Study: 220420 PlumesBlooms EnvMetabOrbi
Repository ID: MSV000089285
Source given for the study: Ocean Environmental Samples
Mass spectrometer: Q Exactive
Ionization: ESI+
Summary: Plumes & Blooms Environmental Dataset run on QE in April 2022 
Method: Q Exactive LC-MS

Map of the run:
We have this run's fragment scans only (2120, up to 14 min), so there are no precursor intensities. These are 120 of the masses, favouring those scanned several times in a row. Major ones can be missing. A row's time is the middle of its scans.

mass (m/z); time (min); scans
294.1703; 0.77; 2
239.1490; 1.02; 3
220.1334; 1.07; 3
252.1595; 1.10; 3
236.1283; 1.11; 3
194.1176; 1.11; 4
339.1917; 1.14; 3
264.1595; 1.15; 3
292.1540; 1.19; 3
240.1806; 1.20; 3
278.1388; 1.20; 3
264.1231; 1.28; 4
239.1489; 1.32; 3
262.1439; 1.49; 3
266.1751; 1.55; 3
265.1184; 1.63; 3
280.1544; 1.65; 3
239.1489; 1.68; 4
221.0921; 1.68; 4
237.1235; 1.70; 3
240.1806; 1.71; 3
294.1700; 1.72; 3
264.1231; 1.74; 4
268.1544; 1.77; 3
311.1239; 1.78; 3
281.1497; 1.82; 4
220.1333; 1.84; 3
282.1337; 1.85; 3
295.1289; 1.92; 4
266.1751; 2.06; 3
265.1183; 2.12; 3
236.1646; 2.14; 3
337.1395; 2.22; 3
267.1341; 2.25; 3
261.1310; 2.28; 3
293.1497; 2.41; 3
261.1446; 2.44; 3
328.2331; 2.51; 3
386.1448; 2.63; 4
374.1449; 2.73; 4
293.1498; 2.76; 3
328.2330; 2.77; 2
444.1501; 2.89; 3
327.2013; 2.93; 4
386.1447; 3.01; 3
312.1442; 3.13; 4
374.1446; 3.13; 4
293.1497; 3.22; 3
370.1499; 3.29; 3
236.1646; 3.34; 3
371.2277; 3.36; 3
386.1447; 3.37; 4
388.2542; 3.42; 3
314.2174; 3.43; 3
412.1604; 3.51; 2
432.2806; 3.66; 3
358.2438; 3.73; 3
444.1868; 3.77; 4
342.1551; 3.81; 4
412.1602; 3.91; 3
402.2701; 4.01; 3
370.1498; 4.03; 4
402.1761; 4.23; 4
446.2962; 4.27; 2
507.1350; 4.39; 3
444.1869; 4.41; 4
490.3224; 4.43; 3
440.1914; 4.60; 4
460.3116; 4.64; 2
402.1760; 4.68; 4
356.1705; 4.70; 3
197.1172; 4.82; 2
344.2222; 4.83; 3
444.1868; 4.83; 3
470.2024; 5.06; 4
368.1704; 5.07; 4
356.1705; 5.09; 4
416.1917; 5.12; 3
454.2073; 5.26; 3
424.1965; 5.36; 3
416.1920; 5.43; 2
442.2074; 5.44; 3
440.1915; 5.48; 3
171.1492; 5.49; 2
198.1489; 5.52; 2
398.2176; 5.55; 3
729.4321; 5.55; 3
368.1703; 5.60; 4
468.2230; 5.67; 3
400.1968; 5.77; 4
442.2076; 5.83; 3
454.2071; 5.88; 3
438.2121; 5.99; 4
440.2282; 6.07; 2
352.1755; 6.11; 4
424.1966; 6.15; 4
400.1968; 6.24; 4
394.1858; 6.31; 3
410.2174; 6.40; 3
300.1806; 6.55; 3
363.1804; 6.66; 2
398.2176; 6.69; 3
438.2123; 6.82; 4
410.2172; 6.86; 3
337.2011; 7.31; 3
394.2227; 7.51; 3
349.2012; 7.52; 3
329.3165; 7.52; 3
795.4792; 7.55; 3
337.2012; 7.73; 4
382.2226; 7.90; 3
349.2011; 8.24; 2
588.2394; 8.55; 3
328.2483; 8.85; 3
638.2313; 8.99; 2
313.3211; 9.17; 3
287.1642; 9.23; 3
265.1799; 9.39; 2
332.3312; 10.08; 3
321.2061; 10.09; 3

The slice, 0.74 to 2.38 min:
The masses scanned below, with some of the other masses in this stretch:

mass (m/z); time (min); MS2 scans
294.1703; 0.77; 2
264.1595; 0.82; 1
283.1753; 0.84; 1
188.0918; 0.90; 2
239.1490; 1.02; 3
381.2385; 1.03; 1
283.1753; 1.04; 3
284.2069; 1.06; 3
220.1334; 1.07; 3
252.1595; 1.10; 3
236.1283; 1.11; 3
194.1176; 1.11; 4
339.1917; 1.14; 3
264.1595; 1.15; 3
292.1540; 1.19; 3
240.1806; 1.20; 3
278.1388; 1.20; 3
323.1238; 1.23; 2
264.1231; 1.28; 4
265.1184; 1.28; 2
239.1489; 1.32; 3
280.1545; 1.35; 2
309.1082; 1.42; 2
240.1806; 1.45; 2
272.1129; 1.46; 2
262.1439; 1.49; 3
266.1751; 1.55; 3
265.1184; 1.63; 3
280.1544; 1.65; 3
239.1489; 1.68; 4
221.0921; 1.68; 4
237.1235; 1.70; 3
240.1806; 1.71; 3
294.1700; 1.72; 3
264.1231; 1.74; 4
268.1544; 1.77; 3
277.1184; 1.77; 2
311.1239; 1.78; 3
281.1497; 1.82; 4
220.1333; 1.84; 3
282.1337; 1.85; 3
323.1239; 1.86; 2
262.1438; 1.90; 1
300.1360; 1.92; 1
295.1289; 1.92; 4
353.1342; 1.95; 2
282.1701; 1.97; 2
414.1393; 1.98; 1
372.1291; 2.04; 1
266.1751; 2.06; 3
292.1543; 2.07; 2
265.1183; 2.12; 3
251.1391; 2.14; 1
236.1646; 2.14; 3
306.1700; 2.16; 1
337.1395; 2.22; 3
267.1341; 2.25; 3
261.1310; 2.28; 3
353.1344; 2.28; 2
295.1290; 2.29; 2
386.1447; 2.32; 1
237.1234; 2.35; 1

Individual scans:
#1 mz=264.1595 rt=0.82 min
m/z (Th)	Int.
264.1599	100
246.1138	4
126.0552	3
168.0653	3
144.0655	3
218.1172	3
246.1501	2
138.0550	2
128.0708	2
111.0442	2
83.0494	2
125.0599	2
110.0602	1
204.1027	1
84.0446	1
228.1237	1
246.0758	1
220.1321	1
Ion formula probably C15H22NO3+. (p = 0.84).
Fragment ions: 83.0494: C5H7O+ (C10H15NO2 lost); 84.0446: C4H6NO+ (C11H16O2 lost); 110.0602: C6H8NO+ (C9H14O2 lost); 111.0442: C6H7O2+ (C9H15NO lost); 125.0599: C7H9O2+ (C8H13NO lost); 126.0552: C6H8NO2+ (C9H14O lost); 128.0708: C6H10NO2+ (C9H12O lost); 138.0550: C7H8NO2+ (C8H14O lost); 144.0655: C6H10NO3+ (C9H12 lost); 168.0653: C8H10NO3+ (C7H12 lost); 204.1027: C12H14NO2+ (C3H8O lost); 218.1172: C13H16NO2+ (C2H6O lost); 246.1501: C15H20NO2+ (H2O lost); 264.1599: C15H22NO3+ (precursor)

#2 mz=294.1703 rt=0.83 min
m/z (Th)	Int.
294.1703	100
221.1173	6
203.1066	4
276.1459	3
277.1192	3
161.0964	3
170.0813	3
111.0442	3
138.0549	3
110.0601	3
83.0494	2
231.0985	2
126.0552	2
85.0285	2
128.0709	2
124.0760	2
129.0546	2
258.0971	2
Ion formula probably C16H24NO4+. (p = 0.76).
Fragment ions: 83.0494: C5H7O+; 85.0285: C4H5O2+; 110.0601: C6H8NO+ (C10H16O3 lost); 111.0442: C6H7O2+ (C10H17NO2 lost); 124.0760: C7H10NO+ (C9H14O3 lost); 126.0552: C6H8NO2+ (C10H16O2 lost); 128.0709: C6H10NO2+ (C10H14O2 lost); 129.0546: C6H9O3+ (C10H15NO lost); 138.0549: C7H8NO2+ (C9H16O2 lost); 161.0964: C11H13O+ (C5H11NO3 lost); 170.0813: C8H12NO3+ (C8H12O lost); 203.1066: C13H15O2+ (C3H9NO2 lost); 221.1173: C13H17O3+ (C3H7NO lost); 294.1703: C16H24NO4+ (precursor)

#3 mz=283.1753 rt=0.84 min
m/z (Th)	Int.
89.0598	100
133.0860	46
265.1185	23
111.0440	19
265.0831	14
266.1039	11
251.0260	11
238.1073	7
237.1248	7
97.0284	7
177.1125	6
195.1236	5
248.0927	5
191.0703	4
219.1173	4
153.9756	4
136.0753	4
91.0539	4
Ranked ion formulas (unconfirmed): C12H27O7+ 0.54. If right, neutral C12H26O7, [M+H]+. If C12H27O7+: fragment formulas: 195.1236 C8H19O5+, 177.1125 C8H17O4+, 111.0440 C6H7O2+, 97.0284 C5H5O2+, 89.0598 C4H9O2+. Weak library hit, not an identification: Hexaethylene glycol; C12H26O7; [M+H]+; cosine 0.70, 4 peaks.

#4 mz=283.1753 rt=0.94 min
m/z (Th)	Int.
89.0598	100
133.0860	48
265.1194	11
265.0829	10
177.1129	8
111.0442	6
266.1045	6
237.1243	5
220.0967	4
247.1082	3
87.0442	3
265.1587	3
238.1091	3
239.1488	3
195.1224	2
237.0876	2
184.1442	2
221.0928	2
Ranked ion formulas (unconfirmed): C12H27O7+ 0.51. If right, neutral C12H26O7, [M+H]+. If C12H27O7+: peaks explained: 177.1129 C8H17O4+, 111.0442 C6H7O2+, 89.0598 C4H9O2+. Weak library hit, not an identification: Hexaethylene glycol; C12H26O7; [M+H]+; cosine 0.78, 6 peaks.

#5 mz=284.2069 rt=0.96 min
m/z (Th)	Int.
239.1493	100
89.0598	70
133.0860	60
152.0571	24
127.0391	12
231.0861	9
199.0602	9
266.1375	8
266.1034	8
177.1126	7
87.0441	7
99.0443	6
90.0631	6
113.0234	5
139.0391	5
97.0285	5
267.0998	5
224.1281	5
Ion formula probably C12H30NO6+. (p = 0.58).
Fragment ions: 87.0441: C4H7O2+; 89.0598: C4H9O2+; 97.0285: C5H5O2+; 99.0443: C5H7O2+; 113.0234: C5H5O3+; 127.0391: C6H7O3+; 239.1493: C10H23O6+ (C2H7N lost)
Chance of each structure for C12H26O6 [M+NH4]+: 3,6,9,12,15-Pentaoxaheptadecan-1-ol, CCOCCOCCOCCOCCOCCO, p=0.25; none of these, p=0.75

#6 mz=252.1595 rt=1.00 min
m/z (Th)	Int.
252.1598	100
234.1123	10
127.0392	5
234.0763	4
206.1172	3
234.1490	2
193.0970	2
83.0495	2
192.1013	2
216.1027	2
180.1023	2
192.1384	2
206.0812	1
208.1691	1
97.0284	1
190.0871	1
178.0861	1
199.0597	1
Ion formula probably C14H22NO3+. This scan alone may not settle the call. (p = 0.82).
Fragment ions: 83.0495: C5H7O+ (C9H15NO2 lost); 97.0284: C5H5O2+ (C9H17NO lost); 127.0392: C6H7O3+ (C8H15N lost); 178.0861: C10H12NO2+ (C4H10O lost); 180.1023: C10H14NO2+ (C4H8O lost); 190.0871: C11H12NO2+; 192.1013: C11H14NO2+ (C3H8O lost); 192.1384: C12H18NO+ (C2H4O2 lost); 206.1172: C12H16NO2+ (C2H6O lost); 208.1691: C13H22NO+ (CO2 lost); 234.1490: C14H20NO2+ (H2O lost); 252.1598: C14H22NO3+ (precursor)

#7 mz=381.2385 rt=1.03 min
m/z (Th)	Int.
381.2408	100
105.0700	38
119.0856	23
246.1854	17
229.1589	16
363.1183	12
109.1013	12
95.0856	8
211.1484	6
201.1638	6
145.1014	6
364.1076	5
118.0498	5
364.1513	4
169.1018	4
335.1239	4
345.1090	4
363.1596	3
Low-mass fragments fit 169.1018 C13H13+, 145.1014 C11H13+, 119.0856 C9H11+, 118.0498 C4H8NO3+, 109.1013 C8H13+, 105.0700 C8H9+, 95.0856 C7H11+. Ranked ion formulas (unconfirmed): C20H33N2O5+ 0.39.

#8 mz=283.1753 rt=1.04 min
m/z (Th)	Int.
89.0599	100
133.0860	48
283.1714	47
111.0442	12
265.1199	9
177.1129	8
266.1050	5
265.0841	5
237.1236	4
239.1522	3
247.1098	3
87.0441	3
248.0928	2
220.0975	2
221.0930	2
Likely Hexaethylene glycol, OCCOCCOCCOCCOCCOCCO (C12H26O7, [M+H]+). (p = 0.82). Likely class: Organooxygen compounds.
Fragment ions: 89.0599: C4H9O2+ (C8H18O5 lost); 111.0442: C6H7O2+; 177.1129: C8H17O4+ (C4H10O3 lost)
Chance of each structure for C12H26O7 [M+H]+: Hexaethylene glycol, OCCOCCOCCOCCOCCOCCO, p=0.82; none of these, p=0.18

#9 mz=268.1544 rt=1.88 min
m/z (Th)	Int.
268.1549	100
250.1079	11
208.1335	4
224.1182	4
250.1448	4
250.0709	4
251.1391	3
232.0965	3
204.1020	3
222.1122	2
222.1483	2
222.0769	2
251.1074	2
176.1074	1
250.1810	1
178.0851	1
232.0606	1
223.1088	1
Composition C14H22NO4+; not identified further.

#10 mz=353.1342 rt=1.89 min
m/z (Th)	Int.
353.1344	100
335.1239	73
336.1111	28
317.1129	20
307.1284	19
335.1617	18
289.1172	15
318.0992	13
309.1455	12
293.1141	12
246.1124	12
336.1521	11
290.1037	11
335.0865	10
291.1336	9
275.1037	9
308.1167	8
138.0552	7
Ion formula probably C16H21N2O7+. (p = 0.60).
Fragment ions: 138.0552: C7H8NO2+; 246.1124: C14H16NO3+ (C2H5NO4 lost); 275.1037: C14H15N2O4+ (C2H6O3 lost); 291.1336: C15H19N2O4+ (CH2O3 lost); 293.1141: C14H17N2O5+ (C2H4O2 lost); 307.1284: C15H19N2O5+ (CH2O2 lost); 309.1455: C15H21N2O5+ (CO2 lost); 317.1129: C16H17N2O5+ (2 H2O lost); 335.1239: C16H19N2O6+ (H2O lost); 353.1344: C16H21N2O7+ (precursor)

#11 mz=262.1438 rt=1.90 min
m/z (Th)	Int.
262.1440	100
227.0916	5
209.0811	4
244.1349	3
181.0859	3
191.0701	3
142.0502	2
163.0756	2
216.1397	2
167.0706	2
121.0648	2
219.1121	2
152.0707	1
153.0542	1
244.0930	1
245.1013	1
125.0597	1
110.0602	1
Ion formula probably C15H20NO3+. (p = 0.76).
Fragment ions: 110.0602: C6H8NO+ (C9H12O2 lost); 121.0648: C8H9O+ (C7H11NO2 lost); 125.0597: C7H9O2+ (C8H11NO lost); 142.0502: C6H8NO3+ (C9H12 lost); 152.0707: C8H10NO2+ (C7H10O lost); 153.0542: C8H9O3+ (C7H11N lost); 163.0756: C10H11O2+ (C5H9NO lost); 167.0706: C9H11O3+ (C6H9N lost); 181.0859: C10H13O3+ (C5H7N lost); 191.0701: C11H11O3+ (C4H9N lost); 262.1440: C15H20NO3+ (precursor)

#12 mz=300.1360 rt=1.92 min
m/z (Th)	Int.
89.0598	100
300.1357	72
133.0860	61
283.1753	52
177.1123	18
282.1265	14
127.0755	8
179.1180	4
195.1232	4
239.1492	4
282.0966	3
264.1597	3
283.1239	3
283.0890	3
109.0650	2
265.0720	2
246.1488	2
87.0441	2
Losses from the precursor: H2O to 282.1265. Low-mass fragments fit 127.0755 C7H11O2+, 89.0598 C4H9O2+. Often a marker: 89.0598 (polyethylene glycol unit); isomers are possible.

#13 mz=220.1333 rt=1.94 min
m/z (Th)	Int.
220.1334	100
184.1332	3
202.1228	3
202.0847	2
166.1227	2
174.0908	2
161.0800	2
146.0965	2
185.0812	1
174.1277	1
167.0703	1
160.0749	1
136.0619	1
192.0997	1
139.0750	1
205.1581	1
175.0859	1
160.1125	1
Composition C13H18NO2+; not identified further. (p = 0.98).
Fragment ions: 139.0750: C8H11O2+ (C5H7N lost); 146.0965: C10H12N+ (C3H6O2 lost); 160.0749: C10H10NO+ (C3H8O lost); 160.1125: C11H14N+ (C2H4O2 lost); 166.1227: C10H16NO+ (C3H2O lost); 174.0908: C11H12NO+ (C2H6O lost); 174.1277: C12H16N+ (CH2O2 lost); 202.1228: C13H16NO+ (H2O lost); 220.1334: C13H18NO2+ (precursor)

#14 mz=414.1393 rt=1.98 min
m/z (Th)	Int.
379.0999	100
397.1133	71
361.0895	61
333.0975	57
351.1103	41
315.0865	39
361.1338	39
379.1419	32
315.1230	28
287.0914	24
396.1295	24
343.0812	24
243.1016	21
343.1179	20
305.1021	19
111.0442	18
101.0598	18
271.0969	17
Composition C18H24NO10+; not identified further. (p = 0.96).
Fragment ions: 101.0598: C5H9O2+; 111.0442: C6H7O2+; 243.1016: C15H15O3+ (C3H9NO7 lost); 271.0969: C16H15O4+; 287.0914: C16H15O5+; 305.1021: C16H17O6+ (C2H7NO4 lost); 315.0865: C17H15O6+; 333.0975: C17H17O7+; 343.0812: C18H15O7+; 396.1295: C18H22NO9+ (H2O lost); 397.1133: C18H21O10+ (NH3 lost)

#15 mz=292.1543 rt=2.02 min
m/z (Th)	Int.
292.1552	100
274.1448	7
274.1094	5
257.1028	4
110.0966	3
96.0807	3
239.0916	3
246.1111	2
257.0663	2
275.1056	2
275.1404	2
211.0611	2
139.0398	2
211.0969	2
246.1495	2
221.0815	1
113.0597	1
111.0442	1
Ion C16H22NO4+, likely [M+H]+ of C16H21NO4; structure open. (p = 0.83).
Fragment ions: 96.0807: C6H10N+ (C10H12O4 lost); 110.0966: C7H12N+ (C9H10O4 lost); 111.0442: C6H7O2+ (C10H15NO2 lost); 113.0597: C6H9O2+ (C10H13NO2 lost); 139.0398: C7H7O3+ (C9H15NO lost); 211.0969: C11H15O4+ (C5H7N lost); 221.0815: C12H13O4+ (C4H9N lost); 246.1495: C15H20NO2+ (CH2O2 lost); 274.1448: C16H20NO3+ (H2O lost); 292.1552: C16H22NO4+ (precursor)

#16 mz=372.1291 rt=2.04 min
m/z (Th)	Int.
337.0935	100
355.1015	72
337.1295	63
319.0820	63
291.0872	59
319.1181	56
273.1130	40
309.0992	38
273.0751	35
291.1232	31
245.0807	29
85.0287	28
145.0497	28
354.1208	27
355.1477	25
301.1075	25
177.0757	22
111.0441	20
Composition C16H22NO9+; not identified further. (p = 1.00).
Fragment ions: 85.0287: C4H5O2+; 111.0441: C6H7O2+; 145.0497: C6H9O4+; 177.0757: C7H13O5+ (C9H9NO4 lost); 245.0807: C14H13O4+; 273.0751: C15H13O5+; 291.0872: C15H15O6+; 319.0820: C16H15O7+ (2 H2O + NH3 lost); 355.1015: C16H19O9+ (NH3 lost)

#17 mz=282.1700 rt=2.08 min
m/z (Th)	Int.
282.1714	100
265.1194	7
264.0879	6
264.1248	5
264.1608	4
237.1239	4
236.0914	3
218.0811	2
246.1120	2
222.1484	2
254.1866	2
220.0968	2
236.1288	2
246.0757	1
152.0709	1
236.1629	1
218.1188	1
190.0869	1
Ion C15H24NO4+, likely [M+H]+ of C15H23NO4; structure open.

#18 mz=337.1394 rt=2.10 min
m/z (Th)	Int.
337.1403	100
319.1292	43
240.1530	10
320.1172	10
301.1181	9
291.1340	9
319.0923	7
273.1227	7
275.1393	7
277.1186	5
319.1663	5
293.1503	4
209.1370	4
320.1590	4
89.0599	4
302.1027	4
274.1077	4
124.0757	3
Ion C16H21N2O6+, likely [M+H]+ of C16H20N2O6; structure open. (p = 0.70).
Fragment ions: 89.0599: C4H9O2+; 124.0757: C7H10NO+; 273.1227: C15H17N2O3+ (CH2O2 + H2O lost); 274.1077: C15H16NO4+ (CH5NO2 lost); 275.1393: C15H19N2O3+ (CH2O3 lost); 277.1186: C14H17N2O4+ (C2H4O2 lost); 291.1340: C15H19N2O4+ (CH2O2 lost); 293.1503: C15H21N2O4+ (CO2 lost); 301.1181: C16H17N2O4+ (2 H2O lost); 302.1027: C16H16NO5+ (H2O + NH3 lost); 319.1292: C16H19N2O5+ (H2O lost); 337.1403: C16H21N2O6+ (precursor)

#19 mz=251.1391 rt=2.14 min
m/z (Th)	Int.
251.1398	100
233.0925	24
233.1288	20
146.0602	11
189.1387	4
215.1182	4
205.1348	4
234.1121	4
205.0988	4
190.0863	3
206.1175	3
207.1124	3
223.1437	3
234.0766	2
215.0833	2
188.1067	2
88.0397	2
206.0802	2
Ion C13H19N2O3+, likely [M+H]+ of C13H18N2O3; structure open. (p = 0.80).
Fragment ions: 88.0397: C3H6NO2+ (C10H13NO lost); 146.0602: C9H8NO+ (C4H11NO2 lost); 188.1067: C12H14NO+ (CH5NO2 lost); 189.1387: C12H17N2+ (CH2O3 lost); 190.0863: C11H12NO2+ (C2H7NO lost); 206.1175: C12H16NO2+ (CH3NO lost); 207.1124: C11H15N2O2+ (C2H4O lost); 215.1182: C13H15N2O+ (2 H2O lost); 223.1437: C12H19N2O2+ (CO lost); 233.1288: C13H17N2O2+ (H2O lost); 234.1121: C13H16NO3+ (NH3 lost); 251.1398: C13H19N2O3+ (precursor)

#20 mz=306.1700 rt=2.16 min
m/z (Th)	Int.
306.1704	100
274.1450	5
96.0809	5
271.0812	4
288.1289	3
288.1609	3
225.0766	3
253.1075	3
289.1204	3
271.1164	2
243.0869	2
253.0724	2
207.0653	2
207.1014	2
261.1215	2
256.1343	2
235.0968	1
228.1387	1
Ion C17H24NO4+, likely [M+H]+ of C17H23NO4; structure open. (p = 0.87).
Fragment ions: 96.0809: C6H10N+; 207.0653: C11H11O4+ (C6H13N lost); 207.1014: C12H15O3+ (C5H9NO lost); 228.1387: C15H18NO+ (C2H6O3 lost); 235.0968: C13H15O4+ (C4H9N lost); 256.1343: C16H18NO2+; 274.1450: C16H20NO3+ (CH4O lost); 306.1704: C17H24NO4+ (precursor)
Chance of each structure for C17H23NO4 [M+H]+: COC1CC=C2CCN3CCCC4(O)COC(=O)C=C4C23C1, p=0.18; none of these, p=0.82

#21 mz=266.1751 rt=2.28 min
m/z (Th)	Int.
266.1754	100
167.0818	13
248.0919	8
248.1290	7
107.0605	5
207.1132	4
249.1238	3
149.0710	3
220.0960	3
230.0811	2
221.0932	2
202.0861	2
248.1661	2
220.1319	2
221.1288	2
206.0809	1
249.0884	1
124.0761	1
Ion formula probably C15H24NO3+. This scan alone may not settle the call.

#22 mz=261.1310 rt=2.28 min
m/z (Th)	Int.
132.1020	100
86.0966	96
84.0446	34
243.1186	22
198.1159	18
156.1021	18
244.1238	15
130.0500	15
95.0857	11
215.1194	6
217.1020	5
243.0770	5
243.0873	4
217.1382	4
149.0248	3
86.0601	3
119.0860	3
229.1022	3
Low-mass fragments fit 156.1021 C8H14NO2+, 132.1020 C6H14NO2+, 95.0857 C7H11+, 86.0966 C5H12N+, 84.0446 C4H6NO+. Often a marker: 86.0966 (leucine or isoleucine immonium), 84.0446 (glutamate or glutamine fragment); isomers are possible.

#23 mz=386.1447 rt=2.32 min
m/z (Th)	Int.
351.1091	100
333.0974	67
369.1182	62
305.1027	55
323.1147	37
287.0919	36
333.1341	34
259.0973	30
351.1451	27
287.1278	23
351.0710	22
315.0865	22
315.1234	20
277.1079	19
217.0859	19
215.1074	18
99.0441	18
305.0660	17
Ion C17H24NO9+, likely [M+NH4]+ of C17H20O9; structure open. (p = 0.97).
Fragment ions: 99.0441: C5H7O2+; 215.1074: C14H15O2+ (C3H9NO7 lost); 217.0859: C13H13O3+ (C4H11NO6 lost); 259.0973: C15H15O4+; 277.1079: C15H17O5+ (C2H7NO4 lost); 287.0919: C16H15O5+; 305.0660: C15H13O7+; 305.1027: C16H17O6+; 315.0865: C17H15O6+; 333.0974: C17H17O7+ (2 H2O + NH3 lost); 369.1182: C17H21O9+ (NH3 lost)

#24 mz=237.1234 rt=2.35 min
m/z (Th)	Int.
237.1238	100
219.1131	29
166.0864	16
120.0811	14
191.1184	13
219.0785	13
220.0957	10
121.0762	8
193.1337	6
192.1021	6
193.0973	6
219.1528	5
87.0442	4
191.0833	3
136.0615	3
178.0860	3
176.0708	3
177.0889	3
Tentatively Ala-phe, CC(N)C(=O)NC(Cc1ccccc1)C(=O)O or a related isomer (C12H16N2O3, [M+H]+). (p = 0.54).
Fragment ions: 87.0442: C4H7O2+ (C8H10N2O lost); 120.0811: C8H10N+ (C4H7NO3 lost); 121.0762: C7H9N2+ (C5H8O3 lost); 166.0864: C9H12NO2+ (C3H5NO lost); 176.0708: C10H10NO2+ (C2H7NO lost); 178.0860: C10H12NO2+ (C2H5NO lost); 191.1184: C11H15N2O+ (CH2O2 lost); 192.1021: C11H14NO2+ (CH3NO lost); 193.0973: C10H13N2O2+ (C2H4O lost); 193.1337: C11H17N2O+ (CO2 lost); 219.1131: C12H15N2O2+ (H2O lost); 237.1238: C12H17N2O3+ (precursor)

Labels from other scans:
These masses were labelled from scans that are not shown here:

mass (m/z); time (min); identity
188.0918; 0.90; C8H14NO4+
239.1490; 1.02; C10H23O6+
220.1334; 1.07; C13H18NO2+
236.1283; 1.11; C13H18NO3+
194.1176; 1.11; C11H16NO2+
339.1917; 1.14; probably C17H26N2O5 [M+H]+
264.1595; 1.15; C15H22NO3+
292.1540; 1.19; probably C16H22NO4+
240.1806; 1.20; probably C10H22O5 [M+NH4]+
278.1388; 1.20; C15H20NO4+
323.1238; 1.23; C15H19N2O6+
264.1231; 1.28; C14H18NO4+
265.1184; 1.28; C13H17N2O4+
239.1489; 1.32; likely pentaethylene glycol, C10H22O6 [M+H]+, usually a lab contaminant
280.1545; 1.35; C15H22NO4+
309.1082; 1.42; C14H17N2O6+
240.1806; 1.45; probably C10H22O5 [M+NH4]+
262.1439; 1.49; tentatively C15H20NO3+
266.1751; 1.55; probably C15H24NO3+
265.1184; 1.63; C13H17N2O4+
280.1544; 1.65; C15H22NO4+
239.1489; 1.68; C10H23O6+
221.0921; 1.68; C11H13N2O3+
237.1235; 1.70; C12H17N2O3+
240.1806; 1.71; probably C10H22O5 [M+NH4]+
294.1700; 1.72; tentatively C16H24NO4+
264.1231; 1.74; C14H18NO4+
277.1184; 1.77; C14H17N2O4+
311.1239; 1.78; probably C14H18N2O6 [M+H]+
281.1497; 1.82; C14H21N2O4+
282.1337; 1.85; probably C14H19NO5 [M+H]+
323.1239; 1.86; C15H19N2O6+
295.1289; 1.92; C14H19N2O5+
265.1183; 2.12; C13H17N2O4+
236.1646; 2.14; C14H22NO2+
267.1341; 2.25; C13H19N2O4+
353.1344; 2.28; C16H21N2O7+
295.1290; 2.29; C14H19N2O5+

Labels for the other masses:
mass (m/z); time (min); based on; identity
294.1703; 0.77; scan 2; tentatively C16H24NO4+
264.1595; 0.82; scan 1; tentatively C15H22NO3+
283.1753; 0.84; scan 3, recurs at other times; unknown (perhaps background, or a peak's tail)
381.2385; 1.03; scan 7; unknown
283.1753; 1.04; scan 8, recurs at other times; likely Hexaethylene glycol, C12H26O7 [M+H]+, usually a lab contaminant (perhaps background, or a peak's tail)
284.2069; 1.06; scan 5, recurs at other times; tentatively C12H30NO6+ (perhaps background, or a peak's tail)
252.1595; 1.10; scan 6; tentatively C14H22NO3+
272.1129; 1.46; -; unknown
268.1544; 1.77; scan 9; probably C14H22NO4+
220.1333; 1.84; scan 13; C13H18NO2+
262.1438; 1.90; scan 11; tentatively C15H20NO3+
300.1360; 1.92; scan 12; unknown
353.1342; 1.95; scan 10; tentatively C16H21N2O7+
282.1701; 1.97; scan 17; probably C15H23NO4 [M+H]+
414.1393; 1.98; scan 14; C18H24NO10+
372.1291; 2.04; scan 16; C16H22NO9+
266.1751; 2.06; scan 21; tentatively C15H24NO3+
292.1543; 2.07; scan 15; probably C16H21NO4 [M+H]+
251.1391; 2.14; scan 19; probably C13H18N2O3 [M+H]+
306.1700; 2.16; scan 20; probably C17H23NO4 [M+H]+
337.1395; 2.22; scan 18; probably C16H20N2O6 [M+H]+
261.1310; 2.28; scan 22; unknown
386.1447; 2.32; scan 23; probably C17H20O9 [M+NH4]+
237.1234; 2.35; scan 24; tentatively Ala-phe or an isomer, C12H16N2O3 [M+H]+